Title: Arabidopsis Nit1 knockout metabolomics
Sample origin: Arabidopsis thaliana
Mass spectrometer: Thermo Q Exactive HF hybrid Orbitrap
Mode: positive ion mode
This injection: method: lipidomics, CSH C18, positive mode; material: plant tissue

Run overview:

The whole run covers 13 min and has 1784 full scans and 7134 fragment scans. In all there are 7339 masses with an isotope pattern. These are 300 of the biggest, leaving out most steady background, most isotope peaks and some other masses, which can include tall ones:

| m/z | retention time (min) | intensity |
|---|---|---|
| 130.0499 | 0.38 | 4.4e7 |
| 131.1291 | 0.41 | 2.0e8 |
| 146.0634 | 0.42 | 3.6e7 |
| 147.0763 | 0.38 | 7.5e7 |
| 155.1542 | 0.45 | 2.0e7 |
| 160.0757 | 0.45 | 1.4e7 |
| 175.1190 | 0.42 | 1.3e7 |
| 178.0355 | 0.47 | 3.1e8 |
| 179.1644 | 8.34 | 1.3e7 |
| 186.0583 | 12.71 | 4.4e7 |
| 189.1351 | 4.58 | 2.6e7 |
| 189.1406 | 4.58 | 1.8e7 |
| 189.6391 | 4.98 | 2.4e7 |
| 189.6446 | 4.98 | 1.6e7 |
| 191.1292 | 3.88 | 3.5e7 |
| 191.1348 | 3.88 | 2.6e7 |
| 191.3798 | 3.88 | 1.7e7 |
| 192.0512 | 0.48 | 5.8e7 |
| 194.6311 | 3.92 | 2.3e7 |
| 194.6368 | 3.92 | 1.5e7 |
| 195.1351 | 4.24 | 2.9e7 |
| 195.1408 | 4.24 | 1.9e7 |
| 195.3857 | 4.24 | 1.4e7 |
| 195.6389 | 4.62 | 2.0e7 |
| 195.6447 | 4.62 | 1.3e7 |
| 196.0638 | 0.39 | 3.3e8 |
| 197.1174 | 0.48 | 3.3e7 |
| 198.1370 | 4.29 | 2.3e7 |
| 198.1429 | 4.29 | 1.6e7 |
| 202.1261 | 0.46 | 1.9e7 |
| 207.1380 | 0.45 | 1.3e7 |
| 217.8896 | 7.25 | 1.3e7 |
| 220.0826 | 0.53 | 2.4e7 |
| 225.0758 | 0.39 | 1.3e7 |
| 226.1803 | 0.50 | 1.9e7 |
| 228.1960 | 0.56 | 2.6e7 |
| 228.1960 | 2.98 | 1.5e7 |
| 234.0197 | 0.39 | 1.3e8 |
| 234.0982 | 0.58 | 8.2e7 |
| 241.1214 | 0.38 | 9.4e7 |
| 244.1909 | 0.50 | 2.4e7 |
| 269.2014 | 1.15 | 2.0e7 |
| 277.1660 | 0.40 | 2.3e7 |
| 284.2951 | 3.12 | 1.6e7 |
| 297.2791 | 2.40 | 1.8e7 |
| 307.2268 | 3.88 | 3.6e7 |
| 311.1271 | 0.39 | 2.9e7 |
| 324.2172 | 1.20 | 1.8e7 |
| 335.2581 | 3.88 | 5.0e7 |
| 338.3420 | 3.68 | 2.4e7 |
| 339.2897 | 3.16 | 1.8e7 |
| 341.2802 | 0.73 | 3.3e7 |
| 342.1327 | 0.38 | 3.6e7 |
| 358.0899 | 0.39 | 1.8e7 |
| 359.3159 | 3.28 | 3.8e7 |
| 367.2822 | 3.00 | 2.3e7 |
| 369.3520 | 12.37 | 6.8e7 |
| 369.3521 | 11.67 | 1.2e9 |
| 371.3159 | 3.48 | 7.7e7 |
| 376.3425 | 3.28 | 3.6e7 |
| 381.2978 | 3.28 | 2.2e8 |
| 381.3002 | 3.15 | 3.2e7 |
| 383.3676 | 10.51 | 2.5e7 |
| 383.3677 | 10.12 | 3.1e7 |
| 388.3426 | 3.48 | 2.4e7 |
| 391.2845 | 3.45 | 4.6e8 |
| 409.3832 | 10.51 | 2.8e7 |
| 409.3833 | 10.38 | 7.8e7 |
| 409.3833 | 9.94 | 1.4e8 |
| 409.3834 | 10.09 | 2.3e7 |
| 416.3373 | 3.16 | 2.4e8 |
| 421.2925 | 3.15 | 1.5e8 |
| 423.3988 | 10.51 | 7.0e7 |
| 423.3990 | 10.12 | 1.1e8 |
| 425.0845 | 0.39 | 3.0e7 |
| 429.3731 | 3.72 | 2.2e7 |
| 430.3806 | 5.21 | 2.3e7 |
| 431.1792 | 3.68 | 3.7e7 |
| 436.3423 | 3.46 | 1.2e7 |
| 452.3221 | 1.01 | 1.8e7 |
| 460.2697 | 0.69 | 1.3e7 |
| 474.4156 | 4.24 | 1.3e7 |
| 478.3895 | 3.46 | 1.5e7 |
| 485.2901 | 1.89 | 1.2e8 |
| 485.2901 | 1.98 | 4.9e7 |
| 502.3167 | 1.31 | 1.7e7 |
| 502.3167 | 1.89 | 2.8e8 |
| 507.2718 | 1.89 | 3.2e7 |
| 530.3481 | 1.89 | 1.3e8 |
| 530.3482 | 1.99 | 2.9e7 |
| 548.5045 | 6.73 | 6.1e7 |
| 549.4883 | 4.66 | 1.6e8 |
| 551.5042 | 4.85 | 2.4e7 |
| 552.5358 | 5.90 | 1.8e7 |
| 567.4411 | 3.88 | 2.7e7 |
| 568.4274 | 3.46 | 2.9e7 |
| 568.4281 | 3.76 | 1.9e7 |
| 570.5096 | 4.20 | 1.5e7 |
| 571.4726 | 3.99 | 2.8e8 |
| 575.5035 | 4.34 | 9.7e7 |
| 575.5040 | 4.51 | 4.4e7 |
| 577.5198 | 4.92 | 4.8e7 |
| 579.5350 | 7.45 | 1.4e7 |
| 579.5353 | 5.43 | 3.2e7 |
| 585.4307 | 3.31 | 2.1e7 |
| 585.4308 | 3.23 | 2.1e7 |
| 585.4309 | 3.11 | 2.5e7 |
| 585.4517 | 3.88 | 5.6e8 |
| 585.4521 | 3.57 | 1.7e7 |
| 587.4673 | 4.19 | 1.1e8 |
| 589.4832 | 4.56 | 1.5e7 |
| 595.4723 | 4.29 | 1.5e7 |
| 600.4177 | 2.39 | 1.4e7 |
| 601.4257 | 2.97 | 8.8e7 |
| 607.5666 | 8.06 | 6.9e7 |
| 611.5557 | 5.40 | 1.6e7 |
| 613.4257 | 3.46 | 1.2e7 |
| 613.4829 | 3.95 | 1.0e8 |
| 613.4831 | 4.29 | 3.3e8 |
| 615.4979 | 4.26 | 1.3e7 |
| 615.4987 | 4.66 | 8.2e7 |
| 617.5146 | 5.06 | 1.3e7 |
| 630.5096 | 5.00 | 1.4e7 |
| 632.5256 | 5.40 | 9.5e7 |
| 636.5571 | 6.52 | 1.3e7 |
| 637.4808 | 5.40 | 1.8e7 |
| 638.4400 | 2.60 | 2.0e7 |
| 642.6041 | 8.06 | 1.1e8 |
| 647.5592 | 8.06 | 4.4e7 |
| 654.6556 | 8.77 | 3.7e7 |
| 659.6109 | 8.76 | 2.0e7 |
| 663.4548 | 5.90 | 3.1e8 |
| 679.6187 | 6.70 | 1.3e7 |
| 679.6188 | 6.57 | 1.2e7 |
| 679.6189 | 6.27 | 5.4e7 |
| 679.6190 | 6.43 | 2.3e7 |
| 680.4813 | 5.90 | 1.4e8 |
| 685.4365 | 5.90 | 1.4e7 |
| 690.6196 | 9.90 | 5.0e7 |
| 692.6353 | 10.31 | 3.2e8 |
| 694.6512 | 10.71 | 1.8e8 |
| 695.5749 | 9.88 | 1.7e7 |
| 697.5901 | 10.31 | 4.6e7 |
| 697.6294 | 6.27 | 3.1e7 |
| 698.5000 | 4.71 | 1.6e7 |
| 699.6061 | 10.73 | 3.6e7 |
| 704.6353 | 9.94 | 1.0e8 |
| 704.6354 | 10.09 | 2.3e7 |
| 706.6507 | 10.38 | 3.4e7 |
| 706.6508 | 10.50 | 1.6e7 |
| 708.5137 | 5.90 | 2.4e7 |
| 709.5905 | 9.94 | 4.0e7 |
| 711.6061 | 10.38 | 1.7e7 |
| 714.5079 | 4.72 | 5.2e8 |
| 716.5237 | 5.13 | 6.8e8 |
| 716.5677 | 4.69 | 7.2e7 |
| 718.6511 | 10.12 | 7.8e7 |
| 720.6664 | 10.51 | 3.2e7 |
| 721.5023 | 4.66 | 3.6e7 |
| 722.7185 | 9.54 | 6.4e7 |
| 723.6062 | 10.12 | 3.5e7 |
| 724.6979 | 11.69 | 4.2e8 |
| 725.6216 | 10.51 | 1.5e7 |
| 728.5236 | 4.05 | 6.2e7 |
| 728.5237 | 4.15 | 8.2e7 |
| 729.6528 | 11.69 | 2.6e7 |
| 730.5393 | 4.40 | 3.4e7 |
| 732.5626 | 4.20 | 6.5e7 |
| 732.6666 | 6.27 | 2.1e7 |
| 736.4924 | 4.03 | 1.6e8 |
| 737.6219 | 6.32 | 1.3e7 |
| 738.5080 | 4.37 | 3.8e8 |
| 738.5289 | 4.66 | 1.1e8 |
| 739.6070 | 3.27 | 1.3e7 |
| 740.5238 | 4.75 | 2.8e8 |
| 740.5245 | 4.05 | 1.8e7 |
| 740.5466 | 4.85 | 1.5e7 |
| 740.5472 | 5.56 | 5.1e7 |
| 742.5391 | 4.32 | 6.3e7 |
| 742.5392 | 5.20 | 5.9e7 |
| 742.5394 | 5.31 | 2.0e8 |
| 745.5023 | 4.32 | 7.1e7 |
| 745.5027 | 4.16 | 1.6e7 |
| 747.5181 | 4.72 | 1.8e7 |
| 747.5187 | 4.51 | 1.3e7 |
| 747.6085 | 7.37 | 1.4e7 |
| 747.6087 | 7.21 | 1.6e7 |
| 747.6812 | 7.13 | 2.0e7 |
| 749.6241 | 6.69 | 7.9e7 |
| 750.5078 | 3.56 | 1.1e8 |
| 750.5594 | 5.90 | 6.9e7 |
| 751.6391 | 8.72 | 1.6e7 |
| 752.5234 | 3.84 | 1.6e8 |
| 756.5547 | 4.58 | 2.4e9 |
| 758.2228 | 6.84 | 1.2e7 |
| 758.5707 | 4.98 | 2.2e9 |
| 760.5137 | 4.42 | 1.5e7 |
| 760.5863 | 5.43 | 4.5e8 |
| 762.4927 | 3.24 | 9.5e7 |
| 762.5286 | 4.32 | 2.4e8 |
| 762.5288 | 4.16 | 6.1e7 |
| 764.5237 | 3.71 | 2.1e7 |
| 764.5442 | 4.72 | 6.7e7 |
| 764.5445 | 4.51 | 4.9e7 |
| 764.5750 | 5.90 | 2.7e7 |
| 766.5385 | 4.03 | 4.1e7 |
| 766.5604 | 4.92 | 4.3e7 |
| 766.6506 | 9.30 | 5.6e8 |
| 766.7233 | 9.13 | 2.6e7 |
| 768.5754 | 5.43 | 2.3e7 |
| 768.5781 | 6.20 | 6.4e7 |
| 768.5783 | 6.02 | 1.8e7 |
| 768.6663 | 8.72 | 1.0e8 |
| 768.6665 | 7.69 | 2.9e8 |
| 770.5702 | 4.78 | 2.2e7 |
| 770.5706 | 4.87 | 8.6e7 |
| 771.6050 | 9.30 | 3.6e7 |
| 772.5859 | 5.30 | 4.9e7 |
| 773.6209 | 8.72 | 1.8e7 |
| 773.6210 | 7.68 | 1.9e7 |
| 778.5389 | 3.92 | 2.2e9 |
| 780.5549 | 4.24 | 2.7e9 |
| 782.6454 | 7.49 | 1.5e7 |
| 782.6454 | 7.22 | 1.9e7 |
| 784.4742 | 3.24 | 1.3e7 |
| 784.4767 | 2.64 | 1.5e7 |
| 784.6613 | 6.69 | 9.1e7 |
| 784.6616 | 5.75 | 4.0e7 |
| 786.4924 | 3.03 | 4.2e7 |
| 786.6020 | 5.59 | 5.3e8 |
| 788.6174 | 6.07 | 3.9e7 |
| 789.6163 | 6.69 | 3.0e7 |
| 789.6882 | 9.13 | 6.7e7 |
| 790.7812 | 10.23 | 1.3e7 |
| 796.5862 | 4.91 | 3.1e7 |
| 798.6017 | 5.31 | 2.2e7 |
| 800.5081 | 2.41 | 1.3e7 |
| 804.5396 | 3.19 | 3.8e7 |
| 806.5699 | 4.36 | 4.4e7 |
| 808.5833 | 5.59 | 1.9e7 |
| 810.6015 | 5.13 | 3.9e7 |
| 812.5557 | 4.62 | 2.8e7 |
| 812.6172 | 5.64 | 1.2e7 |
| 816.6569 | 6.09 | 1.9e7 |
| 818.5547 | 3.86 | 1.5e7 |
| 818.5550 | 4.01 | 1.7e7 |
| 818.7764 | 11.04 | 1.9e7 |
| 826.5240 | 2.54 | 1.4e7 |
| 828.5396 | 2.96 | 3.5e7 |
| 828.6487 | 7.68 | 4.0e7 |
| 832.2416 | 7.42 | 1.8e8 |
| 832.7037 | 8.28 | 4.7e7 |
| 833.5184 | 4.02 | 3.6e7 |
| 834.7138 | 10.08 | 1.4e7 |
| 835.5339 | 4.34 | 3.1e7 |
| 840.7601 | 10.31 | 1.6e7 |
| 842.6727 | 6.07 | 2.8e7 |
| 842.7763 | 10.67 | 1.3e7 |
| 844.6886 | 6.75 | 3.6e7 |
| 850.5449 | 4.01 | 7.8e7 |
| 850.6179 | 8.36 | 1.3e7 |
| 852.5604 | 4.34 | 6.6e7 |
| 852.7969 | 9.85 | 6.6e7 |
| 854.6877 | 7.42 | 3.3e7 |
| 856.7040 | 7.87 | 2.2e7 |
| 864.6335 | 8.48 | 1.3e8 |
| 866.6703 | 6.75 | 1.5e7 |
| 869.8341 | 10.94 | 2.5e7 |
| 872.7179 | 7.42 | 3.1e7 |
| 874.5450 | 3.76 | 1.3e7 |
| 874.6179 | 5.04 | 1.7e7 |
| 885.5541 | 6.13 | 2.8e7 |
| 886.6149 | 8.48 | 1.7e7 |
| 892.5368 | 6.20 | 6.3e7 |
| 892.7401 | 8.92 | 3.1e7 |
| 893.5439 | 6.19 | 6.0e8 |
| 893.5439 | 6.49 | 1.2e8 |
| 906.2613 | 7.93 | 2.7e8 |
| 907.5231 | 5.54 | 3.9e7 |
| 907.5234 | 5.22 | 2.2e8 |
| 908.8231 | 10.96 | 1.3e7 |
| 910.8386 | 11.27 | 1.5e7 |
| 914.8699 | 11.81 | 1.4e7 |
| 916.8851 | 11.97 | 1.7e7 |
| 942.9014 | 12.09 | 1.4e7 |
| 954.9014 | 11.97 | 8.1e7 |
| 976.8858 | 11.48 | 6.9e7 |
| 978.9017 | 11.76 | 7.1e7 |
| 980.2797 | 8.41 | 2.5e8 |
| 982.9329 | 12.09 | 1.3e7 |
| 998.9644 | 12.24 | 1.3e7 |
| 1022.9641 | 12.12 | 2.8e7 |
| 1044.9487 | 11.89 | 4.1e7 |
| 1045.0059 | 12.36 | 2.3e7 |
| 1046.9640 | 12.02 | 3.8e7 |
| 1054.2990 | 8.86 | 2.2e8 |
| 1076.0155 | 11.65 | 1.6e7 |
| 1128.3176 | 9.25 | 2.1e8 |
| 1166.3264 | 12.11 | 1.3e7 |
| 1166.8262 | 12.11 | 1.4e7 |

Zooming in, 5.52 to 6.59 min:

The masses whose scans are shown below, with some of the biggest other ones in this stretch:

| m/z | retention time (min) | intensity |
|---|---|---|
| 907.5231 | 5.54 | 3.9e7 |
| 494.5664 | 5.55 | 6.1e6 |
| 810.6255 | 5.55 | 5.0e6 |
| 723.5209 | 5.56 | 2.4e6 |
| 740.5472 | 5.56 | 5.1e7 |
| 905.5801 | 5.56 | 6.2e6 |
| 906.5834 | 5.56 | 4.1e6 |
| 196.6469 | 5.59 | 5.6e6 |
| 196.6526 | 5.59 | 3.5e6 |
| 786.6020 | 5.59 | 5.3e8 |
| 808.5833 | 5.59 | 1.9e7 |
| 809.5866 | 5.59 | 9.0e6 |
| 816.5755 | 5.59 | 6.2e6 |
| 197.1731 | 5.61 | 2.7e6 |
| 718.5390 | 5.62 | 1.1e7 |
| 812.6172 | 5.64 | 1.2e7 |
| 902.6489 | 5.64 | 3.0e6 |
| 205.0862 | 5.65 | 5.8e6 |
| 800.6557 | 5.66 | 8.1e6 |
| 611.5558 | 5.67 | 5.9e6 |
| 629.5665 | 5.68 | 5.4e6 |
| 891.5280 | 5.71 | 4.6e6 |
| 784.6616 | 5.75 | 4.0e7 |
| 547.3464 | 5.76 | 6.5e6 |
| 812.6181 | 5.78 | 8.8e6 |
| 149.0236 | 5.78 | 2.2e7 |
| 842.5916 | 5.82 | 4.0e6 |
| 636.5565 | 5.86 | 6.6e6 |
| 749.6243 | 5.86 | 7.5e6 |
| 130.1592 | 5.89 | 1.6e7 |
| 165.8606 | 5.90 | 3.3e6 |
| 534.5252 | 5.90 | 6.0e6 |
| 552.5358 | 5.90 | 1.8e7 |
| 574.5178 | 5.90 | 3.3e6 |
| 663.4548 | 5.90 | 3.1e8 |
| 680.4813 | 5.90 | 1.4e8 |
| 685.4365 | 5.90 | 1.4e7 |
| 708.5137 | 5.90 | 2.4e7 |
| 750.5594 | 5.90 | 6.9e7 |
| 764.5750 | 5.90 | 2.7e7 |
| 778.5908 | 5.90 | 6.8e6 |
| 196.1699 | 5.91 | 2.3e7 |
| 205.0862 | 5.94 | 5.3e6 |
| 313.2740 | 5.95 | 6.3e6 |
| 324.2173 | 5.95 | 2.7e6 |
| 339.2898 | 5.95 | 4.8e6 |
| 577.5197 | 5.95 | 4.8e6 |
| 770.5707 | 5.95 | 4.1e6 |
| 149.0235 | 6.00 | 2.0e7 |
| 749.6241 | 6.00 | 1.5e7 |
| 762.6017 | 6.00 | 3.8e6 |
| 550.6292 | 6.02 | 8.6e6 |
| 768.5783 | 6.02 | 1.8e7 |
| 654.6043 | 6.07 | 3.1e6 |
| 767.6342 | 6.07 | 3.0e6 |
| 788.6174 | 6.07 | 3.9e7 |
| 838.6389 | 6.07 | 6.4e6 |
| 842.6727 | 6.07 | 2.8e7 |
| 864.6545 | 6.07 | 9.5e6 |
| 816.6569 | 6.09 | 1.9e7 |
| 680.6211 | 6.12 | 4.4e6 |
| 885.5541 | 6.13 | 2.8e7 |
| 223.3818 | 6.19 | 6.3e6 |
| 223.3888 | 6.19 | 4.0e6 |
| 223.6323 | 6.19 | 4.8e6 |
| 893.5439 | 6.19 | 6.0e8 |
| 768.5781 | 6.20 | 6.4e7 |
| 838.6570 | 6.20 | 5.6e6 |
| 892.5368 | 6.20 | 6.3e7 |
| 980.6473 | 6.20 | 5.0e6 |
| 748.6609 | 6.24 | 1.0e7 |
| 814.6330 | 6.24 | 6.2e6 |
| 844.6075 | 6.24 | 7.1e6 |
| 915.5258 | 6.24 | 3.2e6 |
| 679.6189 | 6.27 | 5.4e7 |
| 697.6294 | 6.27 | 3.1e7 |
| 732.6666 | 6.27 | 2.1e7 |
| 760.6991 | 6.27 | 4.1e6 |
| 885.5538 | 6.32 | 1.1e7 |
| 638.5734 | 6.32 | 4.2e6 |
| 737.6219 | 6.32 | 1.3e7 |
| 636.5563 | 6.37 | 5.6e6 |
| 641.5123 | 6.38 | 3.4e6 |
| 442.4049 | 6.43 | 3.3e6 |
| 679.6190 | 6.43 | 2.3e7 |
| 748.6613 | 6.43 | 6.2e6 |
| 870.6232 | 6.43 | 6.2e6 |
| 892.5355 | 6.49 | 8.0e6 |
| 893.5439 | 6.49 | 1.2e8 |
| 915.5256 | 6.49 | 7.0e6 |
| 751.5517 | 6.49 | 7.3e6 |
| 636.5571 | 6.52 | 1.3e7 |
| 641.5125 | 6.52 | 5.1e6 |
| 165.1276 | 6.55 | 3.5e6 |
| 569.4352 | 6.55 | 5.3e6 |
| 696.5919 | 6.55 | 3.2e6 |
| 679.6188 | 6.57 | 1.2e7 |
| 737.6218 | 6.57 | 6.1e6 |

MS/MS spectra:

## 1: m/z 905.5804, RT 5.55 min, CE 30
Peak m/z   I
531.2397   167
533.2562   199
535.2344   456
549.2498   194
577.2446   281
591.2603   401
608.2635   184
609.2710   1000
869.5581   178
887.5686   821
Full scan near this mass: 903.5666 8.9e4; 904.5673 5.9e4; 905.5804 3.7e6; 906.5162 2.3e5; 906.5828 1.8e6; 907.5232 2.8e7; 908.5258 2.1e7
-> Best ion formula, uncertain: C55H77N4O7+. Confidence 0.52.
Peaks:
  533.2562 C33H33N4O3+
  535.2344 C32H31N4O4+
  549.2498 C33H33N4O4+
  577.2446 C34H33N4O5+
  591.2603 C35H35N4O5+
  609.2710 C35H37N4O6+
  869.5581 C55H73N4O5+ (loss of 2 H2O)
  887.5686 C55H75N4O6+ (loss of H2O)

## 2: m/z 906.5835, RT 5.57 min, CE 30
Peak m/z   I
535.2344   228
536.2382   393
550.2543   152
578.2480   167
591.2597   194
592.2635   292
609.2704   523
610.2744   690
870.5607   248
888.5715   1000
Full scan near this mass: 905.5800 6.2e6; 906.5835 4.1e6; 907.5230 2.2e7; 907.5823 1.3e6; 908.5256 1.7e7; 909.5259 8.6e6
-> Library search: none. Formula: undetermined. Losses from the precursor: H2O to 888.5715, 2 H2O to 870.5607.

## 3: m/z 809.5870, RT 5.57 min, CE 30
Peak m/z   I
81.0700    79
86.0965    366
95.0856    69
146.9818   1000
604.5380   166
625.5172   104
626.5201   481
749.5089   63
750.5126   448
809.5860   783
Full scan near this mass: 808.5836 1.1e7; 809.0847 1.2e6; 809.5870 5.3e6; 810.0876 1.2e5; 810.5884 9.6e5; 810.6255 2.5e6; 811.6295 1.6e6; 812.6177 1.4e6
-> Tentatively the lipid PC 36:2 (C44H84NO8P, [M+Na]+). What was isolated is the M+1 isotope of that ion. Confidence 0.67.

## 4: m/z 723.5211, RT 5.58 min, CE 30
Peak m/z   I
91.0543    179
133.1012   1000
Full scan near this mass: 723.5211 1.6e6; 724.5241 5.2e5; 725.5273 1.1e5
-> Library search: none. Candidate ion formulas, none certain: C45H71O7+, score 0.45. By mass alone: 133.1012 C10H13+, 91.0543 C7H7+. Often a marker: 91.0543 (benzyl or tropylium); isomers are possible.

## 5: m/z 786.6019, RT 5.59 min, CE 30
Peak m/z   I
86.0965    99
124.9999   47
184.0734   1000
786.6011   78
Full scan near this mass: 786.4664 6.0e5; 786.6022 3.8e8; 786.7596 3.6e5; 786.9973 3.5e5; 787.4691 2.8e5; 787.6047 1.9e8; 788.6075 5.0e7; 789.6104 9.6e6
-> Level 3: PC 36:2 | C44H84NO8P | [M+H]+.
Peaks:
  86.0965 C5H12N+
  124.9999 C2H6O4P+
  184.0734 C5H15NO4P+
  786.6011 C44H85NO8P+ (precursor)

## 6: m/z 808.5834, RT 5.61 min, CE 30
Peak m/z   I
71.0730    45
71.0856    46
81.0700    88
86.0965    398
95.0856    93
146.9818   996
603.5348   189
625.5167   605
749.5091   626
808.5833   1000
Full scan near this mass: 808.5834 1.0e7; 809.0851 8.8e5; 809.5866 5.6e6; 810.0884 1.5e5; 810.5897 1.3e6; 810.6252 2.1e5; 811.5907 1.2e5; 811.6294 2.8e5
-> Comes out with scan 5, and the two masses fit one molecule, C44H84NO8P, as [M+H]+ there and [M+Na]+ here. The ion is then C44H84NNaO8P+.
Peaks:
  71.0856 C5H11+
  81.0700 C6H9+
  86.0965 C5H12N+
  95.0856 C7H11+
  146.9818 C2H5NaO4P+
  603.5348 C39H71O4+
  749.5091 C41H75NaO8P+ (loss of C3H9N)
  808.5833 C44H84NNaO8P+ (precursor)

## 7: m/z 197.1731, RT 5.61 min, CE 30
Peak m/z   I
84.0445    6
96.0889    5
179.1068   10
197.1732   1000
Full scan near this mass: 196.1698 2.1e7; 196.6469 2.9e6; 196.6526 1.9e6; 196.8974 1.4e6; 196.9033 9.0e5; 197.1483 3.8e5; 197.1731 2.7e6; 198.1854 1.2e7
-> The ion is C12H22NO+. What was isolated is the M+1 isotope of that ion. The spectrum may be mixed.

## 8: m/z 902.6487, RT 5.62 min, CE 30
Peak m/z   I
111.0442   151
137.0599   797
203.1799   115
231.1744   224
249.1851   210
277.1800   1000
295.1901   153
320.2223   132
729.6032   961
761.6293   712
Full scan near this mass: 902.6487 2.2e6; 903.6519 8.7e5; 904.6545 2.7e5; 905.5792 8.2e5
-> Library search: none. Formula: undetermined. Losses from the precursor: C2H8NO4P to 761.6293. By mass alone: 137.0599 C8H9O2+, 111.0442 C6H7O2+.

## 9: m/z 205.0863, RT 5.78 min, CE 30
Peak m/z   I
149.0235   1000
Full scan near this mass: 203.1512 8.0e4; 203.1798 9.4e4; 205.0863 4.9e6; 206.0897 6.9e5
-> The ion is C12H13O3+. Confidence 0.96.
Peaks:
  149.0235 C8H5O3+ (loss of C4H8)

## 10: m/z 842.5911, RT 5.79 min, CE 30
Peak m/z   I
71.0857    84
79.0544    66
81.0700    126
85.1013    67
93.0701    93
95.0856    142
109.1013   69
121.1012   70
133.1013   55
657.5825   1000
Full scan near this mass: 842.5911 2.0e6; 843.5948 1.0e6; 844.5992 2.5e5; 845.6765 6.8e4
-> PS 40:3, C46H84NO10P, [M+H]+; phosphatidylserine by its class-specific fragments. Only the total of carbons and double bonds is known.
Peaks:
  71.0857 C5H11+
  79.0544 C6H7+
  81.0700 C6H9+
  85.1013 C6H13+
  93.0701 C7H9+
  95.0856 C7H11+
  109.1013 C8H13+
  133.1013 C10H13+
  657.5825 C43H77O4+ (loss of C3H8NO6P)

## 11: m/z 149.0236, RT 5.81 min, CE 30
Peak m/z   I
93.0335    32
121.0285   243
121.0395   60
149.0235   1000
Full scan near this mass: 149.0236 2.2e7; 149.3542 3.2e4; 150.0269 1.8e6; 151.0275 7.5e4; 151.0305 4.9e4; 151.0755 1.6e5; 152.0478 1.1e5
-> The ion is C8H5O3+. Confidence 1.00.
Peaks:
  93.0335 C6H5O+ (loss of C2O2)
  121.0285 C7H5O2+ (loss of CO)
  149.0235 C8H5O3+ (precursor)

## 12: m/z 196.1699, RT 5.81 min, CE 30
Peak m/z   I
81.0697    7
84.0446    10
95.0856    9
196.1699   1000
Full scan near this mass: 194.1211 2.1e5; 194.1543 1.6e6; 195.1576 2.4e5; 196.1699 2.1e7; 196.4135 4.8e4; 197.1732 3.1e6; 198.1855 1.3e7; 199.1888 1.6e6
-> The ion is C12H22NO+. Confidence 1.00.
Peaks:
  81.0697 C6H9+ (loss of C6H13NO)
  84.0446 C4H6NO+ (loss of C8H16)
  95.0856 C7H11+ (loss of C5H11NO)
  196.1699 C12H22NO+ (precursor)

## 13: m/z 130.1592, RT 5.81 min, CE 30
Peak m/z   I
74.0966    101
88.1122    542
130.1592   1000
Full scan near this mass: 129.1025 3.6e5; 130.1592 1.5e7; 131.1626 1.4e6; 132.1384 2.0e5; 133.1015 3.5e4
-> The ion is C8H20N+. Confidence 1.00.
Peaks:
  74.0966 C4H12N+ (loss of C4H8)
  88.1122 C5H14N+ (loss of C3H6)
  130.1592 C8H20N+ (precursor)

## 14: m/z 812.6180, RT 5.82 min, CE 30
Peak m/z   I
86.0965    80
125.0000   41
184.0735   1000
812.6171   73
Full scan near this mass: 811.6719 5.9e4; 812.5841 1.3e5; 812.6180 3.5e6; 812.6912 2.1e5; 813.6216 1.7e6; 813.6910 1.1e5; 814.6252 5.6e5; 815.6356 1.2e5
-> Lipid PC 38:3 (C46H86NO8P, [M+H]+); chains and positions are not fixed. Confidence 0.97.
Peaks:
  86.0965 C5H12N+
  125.0000 C2H6O4P+
  184.0735 C5H15NO4P+
  812.6171 C46H87NO8P+ (precursor)

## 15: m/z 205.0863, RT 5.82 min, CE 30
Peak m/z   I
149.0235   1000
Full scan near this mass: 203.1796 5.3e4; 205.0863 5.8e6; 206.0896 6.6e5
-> The ion is C12H13O3+. Confidence 1.00.
Peaks:
  149.0235 C8H5O3+ (loss of C4H8)

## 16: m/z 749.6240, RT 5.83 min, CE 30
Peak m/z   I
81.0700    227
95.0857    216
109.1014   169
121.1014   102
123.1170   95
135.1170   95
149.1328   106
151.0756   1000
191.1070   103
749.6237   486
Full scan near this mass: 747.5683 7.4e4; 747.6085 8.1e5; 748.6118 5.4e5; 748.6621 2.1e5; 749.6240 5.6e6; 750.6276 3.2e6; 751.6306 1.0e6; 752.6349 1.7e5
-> Best ion formula, uncertain: C53H81O2+. Confidence 0.76.
Peaks:
  81.0700 C6H9+
  95.0857 C7H11+
  109.1014 C8H13+
  123.1170 C9H15+
  135.1170 C10H15+
  149.1328 C11H17+
  151.0756 C9H11O2+
  191.1070 C12H15O2+
  749.6237 C53H81O2+ (precursor)
Possible structures for C53H80O2 [M+H]+ (probability):
  Plastoquinone, CC(C)=CCCC(C)=CCCC(C)=CCCC(C)=CCCC(C)=CCCC(C)=CCCC(C)=CCCC(C)=CCCC(C)=CCC1=CC(=O)C(C)=C(C)C1=O, p=0.23
  CC(C)=CCCC(C)=CCCC(C)=CCCC(C)=CCCC(C)=CCCC=C(C)CCC(C)=CCCC(C)=CCCC(C)=CCC1=CC(=O)C(C)=C(C)C1=O, p=0.04
  not listed, p=0.73

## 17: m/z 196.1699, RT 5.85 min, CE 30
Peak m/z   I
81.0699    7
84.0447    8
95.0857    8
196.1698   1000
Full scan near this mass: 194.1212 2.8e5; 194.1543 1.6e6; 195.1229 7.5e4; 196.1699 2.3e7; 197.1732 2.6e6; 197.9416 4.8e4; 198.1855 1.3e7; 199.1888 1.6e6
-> The ion is C12H22NO+. Confidence 1.00.
Peaks:
  81.0699 C6H9+ (loss of C6H13NO)
  84.0447 C4H6NO+ (loss of C8H16)
  95.0857 C7H11+ (loss of C5H11NO)
  196.1698 C12H22NO+ (precursor)

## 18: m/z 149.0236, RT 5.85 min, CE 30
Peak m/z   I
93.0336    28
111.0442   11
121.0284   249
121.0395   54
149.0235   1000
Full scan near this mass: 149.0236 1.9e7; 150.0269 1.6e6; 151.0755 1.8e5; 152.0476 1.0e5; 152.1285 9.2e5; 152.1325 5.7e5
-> The ion is C8H5O3+. Confidence 1.00.
Peaks:
  93.0336 C6H5O+ (loss of C2O2)
  121.0284 C7H5O2+ (loss of CO)
  149.0235 C8H5O3+ (precursor)

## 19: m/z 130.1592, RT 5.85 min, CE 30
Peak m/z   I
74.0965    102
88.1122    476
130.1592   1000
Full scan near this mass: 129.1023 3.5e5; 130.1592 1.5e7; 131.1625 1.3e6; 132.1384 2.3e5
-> The ion is C8H20N+. Confidence 1.00.
Peaks:
  74.0965 C4H12N+ (loss of C4H8)
  88.1122 C5H14N+ (loss of C3H6)
  130.1592 C8H20N+ (precursor)

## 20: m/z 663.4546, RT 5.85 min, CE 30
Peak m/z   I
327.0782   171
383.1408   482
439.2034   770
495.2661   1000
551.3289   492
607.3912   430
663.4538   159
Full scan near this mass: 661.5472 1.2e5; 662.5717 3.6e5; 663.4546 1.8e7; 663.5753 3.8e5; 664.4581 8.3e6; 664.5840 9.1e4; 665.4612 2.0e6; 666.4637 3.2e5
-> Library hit: Tris(2,4-di-tert-butylphenyl)phosphate; C42H63O4P; [M+H]+; CC(C)(C)c1ccc(OP(=O)(Oc2ccc(C(C)(C)C)cc2C(C)(C)C)Oc2ccc(C(C)(C)C)cc2C(C)(C)C)c(C(C)(C)C)c1.
Peaks:
  383.1408 C22H24O4P+
  439.2034 C26H32O4P+
  495.2661 C30H40O4P+ (loss of C12H24)
  551.3289 C34H48O4P+ (loss of C8H16)
  607.3912 C38H56O4P+ (loss of C4H8)
  663.4538 C42H64O4P+ (precursor)

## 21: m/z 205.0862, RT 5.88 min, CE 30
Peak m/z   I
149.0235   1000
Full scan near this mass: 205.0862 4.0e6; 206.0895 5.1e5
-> The ion is C12H13O3+. Confidence 1.00.
Peaks:
  149.0235 C8H5O3+ (loss of C4H8)

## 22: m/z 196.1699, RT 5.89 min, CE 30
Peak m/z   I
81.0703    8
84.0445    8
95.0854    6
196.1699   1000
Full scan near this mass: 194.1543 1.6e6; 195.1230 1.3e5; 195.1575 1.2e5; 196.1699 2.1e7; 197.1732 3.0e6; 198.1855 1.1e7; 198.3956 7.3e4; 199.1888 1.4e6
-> The ion is C12H22NO+. Confidence 1.00.
Peaks:
  81.0703 C6H9+ (loss of C6H13NO)
  84.0445 C4H6NO+ (loss of C8H16)
  95.0854 C7H11+ (loss of C5H11NO)
  196.1699 C12H22NO+ (precursor)

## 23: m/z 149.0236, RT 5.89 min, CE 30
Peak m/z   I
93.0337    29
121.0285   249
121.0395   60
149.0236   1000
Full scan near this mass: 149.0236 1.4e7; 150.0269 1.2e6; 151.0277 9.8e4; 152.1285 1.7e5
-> The ion is C8H5O3+. Confidence 1.00.
Peaks:
  93.0337 C6H5O+ (loss of C2O2)
  121.0285 C7H5O2+ (loss of CO)
  149.0236 C8H5O3+ (precursor)

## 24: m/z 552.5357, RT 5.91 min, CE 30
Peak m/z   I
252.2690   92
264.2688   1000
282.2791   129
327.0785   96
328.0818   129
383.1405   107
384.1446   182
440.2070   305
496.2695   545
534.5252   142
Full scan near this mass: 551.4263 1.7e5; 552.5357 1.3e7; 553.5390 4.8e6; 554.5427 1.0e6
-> Lipid: Cer 18:1;O2/17:0 (C35H69NO3, [M+H]+). Double-bond positions are not determined.
Peaks:
  252.2690 C17H34N+
  264.2688 C18H34N+
  282.2791 C18H36NO+
  534.5252 C35H68NO2+ (loss of H2O)

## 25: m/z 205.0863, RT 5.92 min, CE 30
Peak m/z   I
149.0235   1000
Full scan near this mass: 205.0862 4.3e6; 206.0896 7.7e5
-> The ion is C12H13O3+. Confidence 0.96.
Peaks:
  149.0235 C8H5O3+ (loss of C4H8)

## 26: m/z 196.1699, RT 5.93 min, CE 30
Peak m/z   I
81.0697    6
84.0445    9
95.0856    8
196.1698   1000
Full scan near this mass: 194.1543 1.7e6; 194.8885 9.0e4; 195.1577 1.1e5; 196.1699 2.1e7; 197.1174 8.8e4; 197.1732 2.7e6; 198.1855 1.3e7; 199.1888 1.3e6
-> The ion is C12H22NO+. Confidence 1.00.
Peaks:
  81.0697 C6H9+ (loss of C6H13NO)
  84.0445 C4H6NO+ (loss of C8H16)
  95.0856 C7H11+ (loss of C5H11NO)
  196.1698 C12H22NO+ (precursor)

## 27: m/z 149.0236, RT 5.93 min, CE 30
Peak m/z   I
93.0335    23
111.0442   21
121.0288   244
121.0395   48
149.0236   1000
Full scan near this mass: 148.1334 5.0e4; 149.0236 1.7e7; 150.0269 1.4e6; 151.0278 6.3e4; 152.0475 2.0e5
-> The ion is C8H5O3+. Confidence 1.00.
Peaks:
  93.0335 C6H5O+ (loss of C2O2)
  121.0288 C7H5O2+ (loss of CO)
  149.0236 C8H5O3+ (precursor)

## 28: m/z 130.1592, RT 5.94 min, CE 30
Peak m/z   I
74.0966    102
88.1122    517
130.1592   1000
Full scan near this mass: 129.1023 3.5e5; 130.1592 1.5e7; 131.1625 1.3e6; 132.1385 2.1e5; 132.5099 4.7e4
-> The ion is C8H20N+. Confidence 1.00.
Peaks:
  74.0966 C4H12N+ (loss of C4H8)
  88.1122 C5H14N+ (loss of C3H6)
  130.1592 C8H20N+ (precursor)

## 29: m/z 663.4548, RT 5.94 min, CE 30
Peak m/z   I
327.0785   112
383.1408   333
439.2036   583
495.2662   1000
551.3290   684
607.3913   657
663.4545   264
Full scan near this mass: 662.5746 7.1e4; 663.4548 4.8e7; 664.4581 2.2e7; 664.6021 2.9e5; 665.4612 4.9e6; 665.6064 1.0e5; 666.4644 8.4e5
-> Neutral formula C42H63O4P ([M+H]+); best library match Tris(2,4-di-tert-butylphenyl)phosphate, SMILES CC(C)(C)c1ccc(OP(=O)(Oc2ccc(C(C)(C)C)cc2C(C)(C)C)Oc2ccc(C(C)(C)C)cc2C(C)(C)C)c(C(C)(C)C)c1.
Peaks:
  383.1408 C22H24O4P+
  439.2036 C26H32O4P+
  495.2662 C30H40O4P+ (loss of C12H24)
  551.3290 C34H48O4P+ (loss of C8H16)
  607.3913 C38H56O4P+ (loss of C4H8)
  663.4545 C42H64O4P+ (precursor)

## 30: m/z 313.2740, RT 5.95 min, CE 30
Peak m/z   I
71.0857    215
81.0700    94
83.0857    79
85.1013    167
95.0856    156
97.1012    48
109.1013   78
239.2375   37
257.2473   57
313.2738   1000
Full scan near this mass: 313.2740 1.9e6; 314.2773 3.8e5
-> The ion is C19H37O3+. Confidence 1.00.
Peaks:
  71.0857 C5H11+
  81.0700 C6H9+
  83.0857 C6H11+
  85.1013 C6H13+
  95.0856 C7H11+
  97.1012 C7H13+
  109.1013 C8H13+
  239.2375 C16H31O+ (loss of C3H6O2)
  257.2473 C16H33O2+ (loss of C3H4O)
  313.2738 C19H37O3+ (precursor)

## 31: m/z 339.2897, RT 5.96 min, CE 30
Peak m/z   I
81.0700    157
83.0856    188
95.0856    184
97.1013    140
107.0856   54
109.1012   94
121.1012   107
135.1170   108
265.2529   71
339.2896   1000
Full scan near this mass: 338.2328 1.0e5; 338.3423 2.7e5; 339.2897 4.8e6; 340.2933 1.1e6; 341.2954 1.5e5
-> The ion is C21H39O3+. Confidence 1.00.
Peaks:
  81.0700 C6H9+
  83.0856 C6H11+
  95.0856 C7H11+
  97.1013 C7H13+
  107.0856 C8H11+
  109.1012 C8H13+
  135.1170 C10H15+
  265.2529 C18H33O+ (loss of C3H6O2)
  339.2896 C21H39O3+ (precursor)

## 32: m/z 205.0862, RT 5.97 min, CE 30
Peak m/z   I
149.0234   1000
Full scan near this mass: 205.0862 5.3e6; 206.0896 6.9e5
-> The ion is C12H13O3+. Possibly formed in the source. Confidence 0.96.
Peaks:
  149.0234 C8H5O3+ (loss of C4H8)

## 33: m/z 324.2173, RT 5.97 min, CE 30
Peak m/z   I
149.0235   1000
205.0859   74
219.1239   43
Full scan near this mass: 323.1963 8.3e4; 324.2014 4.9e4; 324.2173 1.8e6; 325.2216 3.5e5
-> The ion is C18H30NO4+. Confidence 1.00.
Peaks:
  149.0235 C8H5O3+

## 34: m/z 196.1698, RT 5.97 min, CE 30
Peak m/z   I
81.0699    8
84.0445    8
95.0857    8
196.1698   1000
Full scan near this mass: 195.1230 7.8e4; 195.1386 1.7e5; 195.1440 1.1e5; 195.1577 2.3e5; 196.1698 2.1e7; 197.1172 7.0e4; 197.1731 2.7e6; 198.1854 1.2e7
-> The ion is C12H22NO+. Confidence 1.00.
Peaks:
  81.0699 C6H9+ (loss of C6H13NO)
  84.0445 C4H6NO+ (loss of C8H16)
  95.0857 C7H11+ (loss of C5H11NO)
  196.1698 C12H22NO+ (precursor)

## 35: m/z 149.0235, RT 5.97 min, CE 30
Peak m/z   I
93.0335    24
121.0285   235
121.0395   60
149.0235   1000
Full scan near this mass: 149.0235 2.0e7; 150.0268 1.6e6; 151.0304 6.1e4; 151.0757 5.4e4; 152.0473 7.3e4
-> The ion is C8H5O3+. Confidence 1.00.
Peaks:
  93.0335 C6H5O+ (loss of C2O2)
  121.0285 C7H5O2+ (loss of CO)
  149.0235 C8H5O3+ (precursor)

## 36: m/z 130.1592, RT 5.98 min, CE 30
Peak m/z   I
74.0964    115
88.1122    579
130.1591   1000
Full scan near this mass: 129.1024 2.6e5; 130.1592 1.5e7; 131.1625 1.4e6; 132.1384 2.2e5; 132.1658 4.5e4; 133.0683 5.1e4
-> The ion is C8H20N+. Confidence 1.00.
Peaks:
  74.0964 C4H12N+ (loss of C4H8)
  88.1122 C5H14N+ (loss of C3H6)
  130.1591 C8H20N+ (precursor)

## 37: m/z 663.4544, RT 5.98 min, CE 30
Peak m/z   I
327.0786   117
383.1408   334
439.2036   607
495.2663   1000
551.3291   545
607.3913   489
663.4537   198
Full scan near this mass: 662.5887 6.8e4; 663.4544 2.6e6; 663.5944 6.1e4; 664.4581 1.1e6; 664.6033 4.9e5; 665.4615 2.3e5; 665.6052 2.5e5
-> [M+H]+, C42H63O4P, CC(C)(C)c1ccc(OP(=O)(Oc2ccc(C(C)(C)C)cc2C(C)(C)C)Oc2ccc(C(C)(C)C)cc2C(C)(C)C)c(C(C)(C)C)c1, Tris(2,4-di-tert-butylphenyl)phosphate [level 2] Stereochemistry is not determined.
Peaks:
  383.1408 C22H24O4P+
  439.2036 C26H32O4P+
  495.2663 C30H40O4P+ (loss of C12H24)
  551.3291 C34H48O4P+ (loss of C8H16)
  607.3913 C38H56O4P+ (loss of C4H8)
  663.4537 C42H64O4P+ (precursor)

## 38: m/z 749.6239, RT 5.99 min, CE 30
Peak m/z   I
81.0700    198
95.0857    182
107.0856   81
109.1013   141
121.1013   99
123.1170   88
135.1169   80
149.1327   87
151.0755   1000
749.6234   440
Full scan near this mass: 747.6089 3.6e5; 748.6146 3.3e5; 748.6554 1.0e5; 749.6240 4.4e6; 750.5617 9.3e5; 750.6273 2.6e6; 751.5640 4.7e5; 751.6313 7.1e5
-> Best ion formula, uncertain: C53H81O2+. Confidence 0.76.
Peaks:
  81.0700 C6H9+
  95.0857 C7H11+
  107.0856 C8H11+
  109.1013 C8H13+
  123.1170 C9H15+
  135.1169 C10H15+
  149.1327 C11H17+
  151.0755 C9H11O2+
  749.6234 C53H81O2+ (precursor)
Possible structures for C53H80O2 [M+H]+ (probability):
  Plastoquinone, CC(C)=CCCC(C)=CCCC(C)=CCCC(C)=CCCC(C)=CCCC(C)=CCCC(C)=CCCC(C)=CCCC(C)=CCC1=CC(=O)C(C)=C(C)C1=O, p=0.23
  CC(C)=CCCC(C)=CCCC(C)=CCCC(C)=CCCC(C)=CCCC=C(C)CCC(C)=CCCC(C)=CCCC(C)=CCC1=CC(=O)C(C)=C(C)C1=O, p=0.04
  not listed, p=0.73

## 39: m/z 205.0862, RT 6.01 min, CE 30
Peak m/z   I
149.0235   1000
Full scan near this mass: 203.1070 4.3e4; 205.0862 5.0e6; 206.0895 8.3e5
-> The ion is C12H13O3+. Possibly formed in the source. Confidence 1.00.
Peaks:
  149.0235 C8H5O3+ (loss of C4H8)

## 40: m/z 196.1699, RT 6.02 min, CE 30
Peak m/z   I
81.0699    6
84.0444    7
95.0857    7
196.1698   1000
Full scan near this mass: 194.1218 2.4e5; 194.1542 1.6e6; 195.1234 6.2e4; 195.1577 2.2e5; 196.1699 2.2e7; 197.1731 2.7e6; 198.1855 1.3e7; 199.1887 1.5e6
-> The ion is C12H22NO+. Confidence 1.00.
Peaks:
  81.0699 C6H9+ (loss of C6H13NO)
  84.0444 C4H6NO+ (loss of C8H16)
  95.0857 C7H11+ (loss of C5H11NO)
  196.1698 C12H22NO+ (precursor)

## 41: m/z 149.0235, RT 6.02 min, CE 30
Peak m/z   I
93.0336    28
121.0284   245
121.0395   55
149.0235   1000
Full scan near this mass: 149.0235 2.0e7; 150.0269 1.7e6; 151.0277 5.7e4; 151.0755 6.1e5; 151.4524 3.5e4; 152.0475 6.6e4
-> The ion is C8H5O3+. Confidence 1.00.
Peaks:
  93.0336 C6H5O+ (loss of C2O2)
  121.0284 C7H5O2+ (loss of CO)
  149.0235 C8H5O3+ (precursor)

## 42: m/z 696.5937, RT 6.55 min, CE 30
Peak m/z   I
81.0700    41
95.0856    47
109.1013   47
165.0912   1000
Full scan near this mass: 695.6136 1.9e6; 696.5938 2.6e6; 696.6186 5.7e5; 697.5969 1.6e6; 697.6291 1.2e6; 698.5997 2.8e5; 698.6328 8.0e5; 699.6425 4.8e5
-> Ion C45H78NO4+; neutral C45H74O4, RDBE 9; structure open.
Peaks:
  81.0700 C6H9+
  95.0856 C7H11+
  109.1013 C8H13+
  165.0912 C10H13O2+

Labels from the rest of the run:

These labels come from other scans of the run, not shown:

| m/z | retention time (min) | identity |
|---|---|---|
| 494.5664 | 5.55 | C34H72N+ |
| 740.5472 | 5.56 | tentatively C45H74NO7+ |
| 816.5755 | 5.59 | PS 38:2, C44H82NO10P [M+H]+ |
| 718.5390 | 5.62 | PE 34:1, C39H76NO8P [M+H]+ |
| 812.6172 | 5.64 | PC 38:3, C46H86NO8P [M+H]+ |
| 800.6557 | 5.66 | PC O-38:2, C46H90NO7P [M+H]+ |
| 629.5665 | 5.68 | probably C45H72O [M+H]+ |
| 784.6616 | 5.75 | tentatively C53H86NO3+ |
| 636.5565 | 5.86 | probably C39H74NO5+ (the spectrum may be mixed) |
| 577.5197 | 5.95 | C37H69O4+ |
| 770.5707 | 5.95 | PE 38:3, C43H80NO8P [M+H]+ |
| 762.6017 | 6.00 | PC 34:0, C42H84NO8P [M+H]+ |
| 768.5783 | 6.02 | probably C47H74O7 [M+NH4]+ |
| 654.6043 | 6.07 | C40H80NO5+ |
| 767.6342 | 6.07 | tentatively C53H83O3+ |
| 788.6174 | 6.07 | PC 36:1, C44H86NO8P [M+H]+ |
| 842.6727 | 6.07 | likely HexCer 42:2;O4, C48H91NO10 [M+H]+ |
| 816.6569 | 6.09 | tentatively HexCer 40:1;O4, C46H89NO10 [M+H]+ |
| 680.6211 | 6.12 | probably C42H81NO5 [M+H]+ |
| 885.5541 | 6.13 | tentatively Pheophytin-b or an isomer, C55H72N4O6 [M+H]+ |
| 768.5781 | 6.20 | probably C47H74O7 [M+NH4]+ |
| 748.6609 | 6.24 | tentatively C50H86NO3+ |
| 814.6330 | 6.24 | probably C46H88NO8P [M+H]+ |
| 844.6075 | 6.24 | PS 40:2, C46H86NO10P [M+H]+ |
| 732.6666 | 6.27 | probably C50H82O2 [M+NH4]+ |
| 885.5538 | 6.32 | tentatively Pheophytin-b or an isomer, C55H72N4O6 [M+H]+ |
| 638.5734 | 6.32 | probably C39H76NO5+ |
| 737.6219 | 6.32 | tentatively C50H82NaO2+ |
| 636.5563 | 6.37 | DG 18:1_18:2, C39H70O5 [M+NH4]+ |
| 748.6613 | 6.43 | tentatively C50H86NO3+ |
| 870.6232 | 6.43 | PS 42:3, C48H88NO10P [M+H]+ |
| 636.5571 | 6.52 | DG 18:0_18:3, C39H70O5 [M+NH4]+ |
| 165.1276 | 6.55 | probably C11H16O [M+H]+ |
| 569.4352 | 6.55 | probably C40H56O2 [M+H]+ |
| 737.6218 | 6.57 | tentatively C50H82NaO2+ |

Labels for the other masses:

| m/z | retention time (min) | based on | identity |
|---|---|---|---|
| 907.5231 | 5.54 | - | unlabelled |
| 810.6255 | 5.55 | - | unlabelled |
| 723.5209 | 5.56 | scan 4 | unlabelled |
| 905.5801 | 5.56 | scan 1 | tentatively C55H77N4O7+ |
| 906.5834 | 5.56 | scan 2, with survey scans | probably an isotope peak of 905.5801 |
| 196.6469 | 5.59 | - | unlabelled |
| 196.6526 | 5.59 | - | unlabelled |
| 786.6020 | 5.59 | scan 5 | PC 36:2, C44H84NO8P [M+H]+ |
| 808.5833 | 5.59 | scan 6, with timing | probably [M+Na]+ of the molecule that gives 786.6020 (PC 36:2) |
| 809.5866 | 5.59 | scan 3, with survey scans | probably an isotope peak of 808.5833 |
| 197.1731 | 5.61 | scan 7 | perhaps an isotope peak of C12H22NO+ |
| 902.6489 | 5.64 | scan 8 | unlabelled |
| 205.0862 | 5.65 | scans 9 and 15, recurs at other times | C12H13O3+ (perhaps background, or a peak's tail) |
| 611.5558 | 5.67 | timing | probably [M+H-H2O]+ of the molecule that gives 629.5665 (C45H72O) |
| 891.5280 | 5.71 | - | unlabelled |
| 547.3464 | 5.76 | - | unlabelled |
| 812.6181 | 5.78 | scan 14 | PC 38:3, C46H86NO8P [M+H]+ |
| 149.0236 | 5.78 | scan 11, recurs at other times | C8H5O3+ (perhaps background, or a peak's tail) |
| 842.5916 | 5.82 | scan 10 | PS 40:3, C46H84NO10P [M+H]+ |
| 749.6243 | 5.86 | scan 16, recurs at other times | tentatively C53H81O2+ (perhaps background, or a peak's tail) |
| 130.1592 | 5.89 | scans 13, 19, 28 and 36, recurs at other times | C8H20N+ (perhaps background, or a peak's tail) |
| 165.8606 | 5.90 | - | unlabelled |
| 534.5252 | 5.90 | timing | probably [M+H-H2O]+ of the molecule that gives 552.5358 (Cer 18:1;O2/17:0) |
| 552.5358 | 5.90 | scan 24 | Cer 18:1;O2/17:0, C35H69NO3 [M+H]+ |
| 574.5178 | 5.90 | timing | probably [M+Na]+ of the molecule that gives 552.5358 (Cer 18:1;O2/17:0) |
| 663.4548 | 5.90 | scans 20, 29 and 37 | putatively Tris(2,4-di-tert-butylphenyl)phosphate, C42H63O4P [M+H]+, usually a lab contaminant |
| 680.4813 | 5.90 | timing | probably [M+NH4]+ of the molecule that gives 663.4548 (putatively Tris(2,4-di-tert-butylphenyl)phosphate), usually a lab contaminant |
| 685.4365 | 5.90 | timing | probably [M+Na]+ of the molecule that gives 663.4548 (putatively Tris(2,4-di-tert-butylphenyl)phosphate), usually a lab contaminant |
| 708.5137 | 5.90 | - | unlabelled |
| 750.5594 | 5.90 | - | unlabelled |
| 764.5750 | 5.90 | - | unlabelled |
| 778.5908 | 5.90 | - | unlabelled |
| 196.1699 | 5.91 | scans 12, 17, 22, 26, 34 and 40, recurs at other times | C12H22NO+ (perhaps background, or a peak's tail) |
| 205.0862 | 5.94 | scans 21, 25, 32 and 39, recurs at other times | C12H13O3+ (perhaps background, or a peak's tail) |
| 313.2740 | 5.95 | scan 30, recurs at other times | C19H37O3+ (perhaps background, or a peak's tail) |
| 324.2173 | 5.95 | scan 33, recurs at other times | C18H30NO4+ (perhaps background, or a peak's tail) |
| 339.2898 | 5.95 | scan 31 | C21H39O3+ |
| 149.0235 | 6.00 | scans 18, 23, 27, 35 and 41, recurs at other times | C8H5O3+ (perhaps background, or a peak's tail) |
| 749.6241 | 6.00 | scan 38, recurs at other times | tentatively C53H81O2+ (perhaps background, or a peak's tail) |
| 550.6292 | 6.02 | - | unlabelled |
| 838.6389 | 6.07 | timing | probably [M+Na]+ of the molecule that gives 816.6569 (tentatively HexCer 40:1;O4) |
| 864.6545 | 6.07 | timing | probably [M+Na]+ of the molecule that gives 842.6727 (likely HexCer 42:2;O4) |
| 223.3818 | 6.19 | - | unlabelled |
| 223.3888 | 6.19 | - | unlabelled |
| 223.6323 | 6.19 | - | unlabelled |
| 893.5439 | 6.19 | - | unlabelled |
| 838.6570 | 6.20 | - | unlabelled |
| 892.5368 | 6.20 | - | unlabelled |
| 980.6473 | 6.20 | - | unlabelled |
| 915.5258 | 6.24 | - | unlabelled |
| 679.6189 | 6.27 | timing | probably [M+H-2H2O]+ of the molecule that gives 732.6666 (C50H82O2) |
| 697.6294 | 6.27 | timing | probably [M+H-H2O]+ of the molecule that gives 732.6666 (C50H82O2) |
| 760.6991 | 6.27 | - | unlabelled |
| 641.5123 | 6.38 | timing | probably [M+Na]+ of the molecule that gives 636.5563 (DG 18:1_18:2) |
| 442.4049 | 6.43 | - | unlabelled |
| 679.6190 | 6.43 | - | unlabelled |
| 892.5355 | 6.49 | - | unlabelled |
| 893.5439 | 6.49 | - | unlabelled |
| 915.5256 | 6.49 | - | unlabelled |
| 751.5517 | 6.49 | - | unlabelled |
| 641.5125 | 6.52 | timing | probably [M+Na]+ of the molecule that gives 636.5571 (DG 18:0_18:3) |
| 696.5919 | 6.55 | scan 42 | C45H78NO4+ |
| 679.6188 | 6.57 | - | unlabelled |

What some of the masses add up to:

- At 5.59 min, 2 masses probably come from one molecule, PC 36:2 (C44H84NO8P): 786.6020 [M+H]+ and 808.5833 [M+Na]+.
- At 5.68 min, 2 masses probably come from one molecule, C45H72O: 629.5665 [M+H]+ and 611.5558 [M+H-H2O]+.
- At 5.90 min, 3 masses probably come from one molecule, putatively Tris(2,4-di-tert-butylphenyl)phosphate (C42H63O4P), usually a lab contaminant: 663.4548 [M+H]+, 685.4365 [M+Na]+ and 680.4813 [M+NH4]+.
- At 5.90 min, 3 masses probably come from one molecule, Cer 18:1;O2/17:0 (C35H69NO3): 552.5358 [M+H]+, 574.5178 [M+Na]+ and 534.5252 [M+H-H2O]+.
- At 6.07 min, 2 masses probably come from one molecule, likely HexCer 42:2;O4 (C48H91NO10): 842.6727 [M+H]+ and 864.6545 [M+Na]+.
- At 6.09 min, 2 masses probably come from one molecule, tentatively HexCer 40:1;O4 (C46H89NO10): 816.6569 [M+H]+ and 838.6389 [M+Na]+.
- At 6.27 min, 3 masses probably come from one molecule, C50H82O2: 732.6666 [M+NH4]+, 697.6294 [M+H-H2O]+ and 679.6189 [M+H-2H2O]+.
- At 6.37 min, 2 masses probably come from one molecule, DG 18:1_18:2 (C39H70O5): 636.5563 [M+NH4]+ and 641.5123 [M+Na]+.
- At 6.52 min, 2 masses probably come from one molecule, DG 18:0_18:3 (C39H70O5): 636.5571 [M+NH4]+ and 641.5125 [M+Na]+.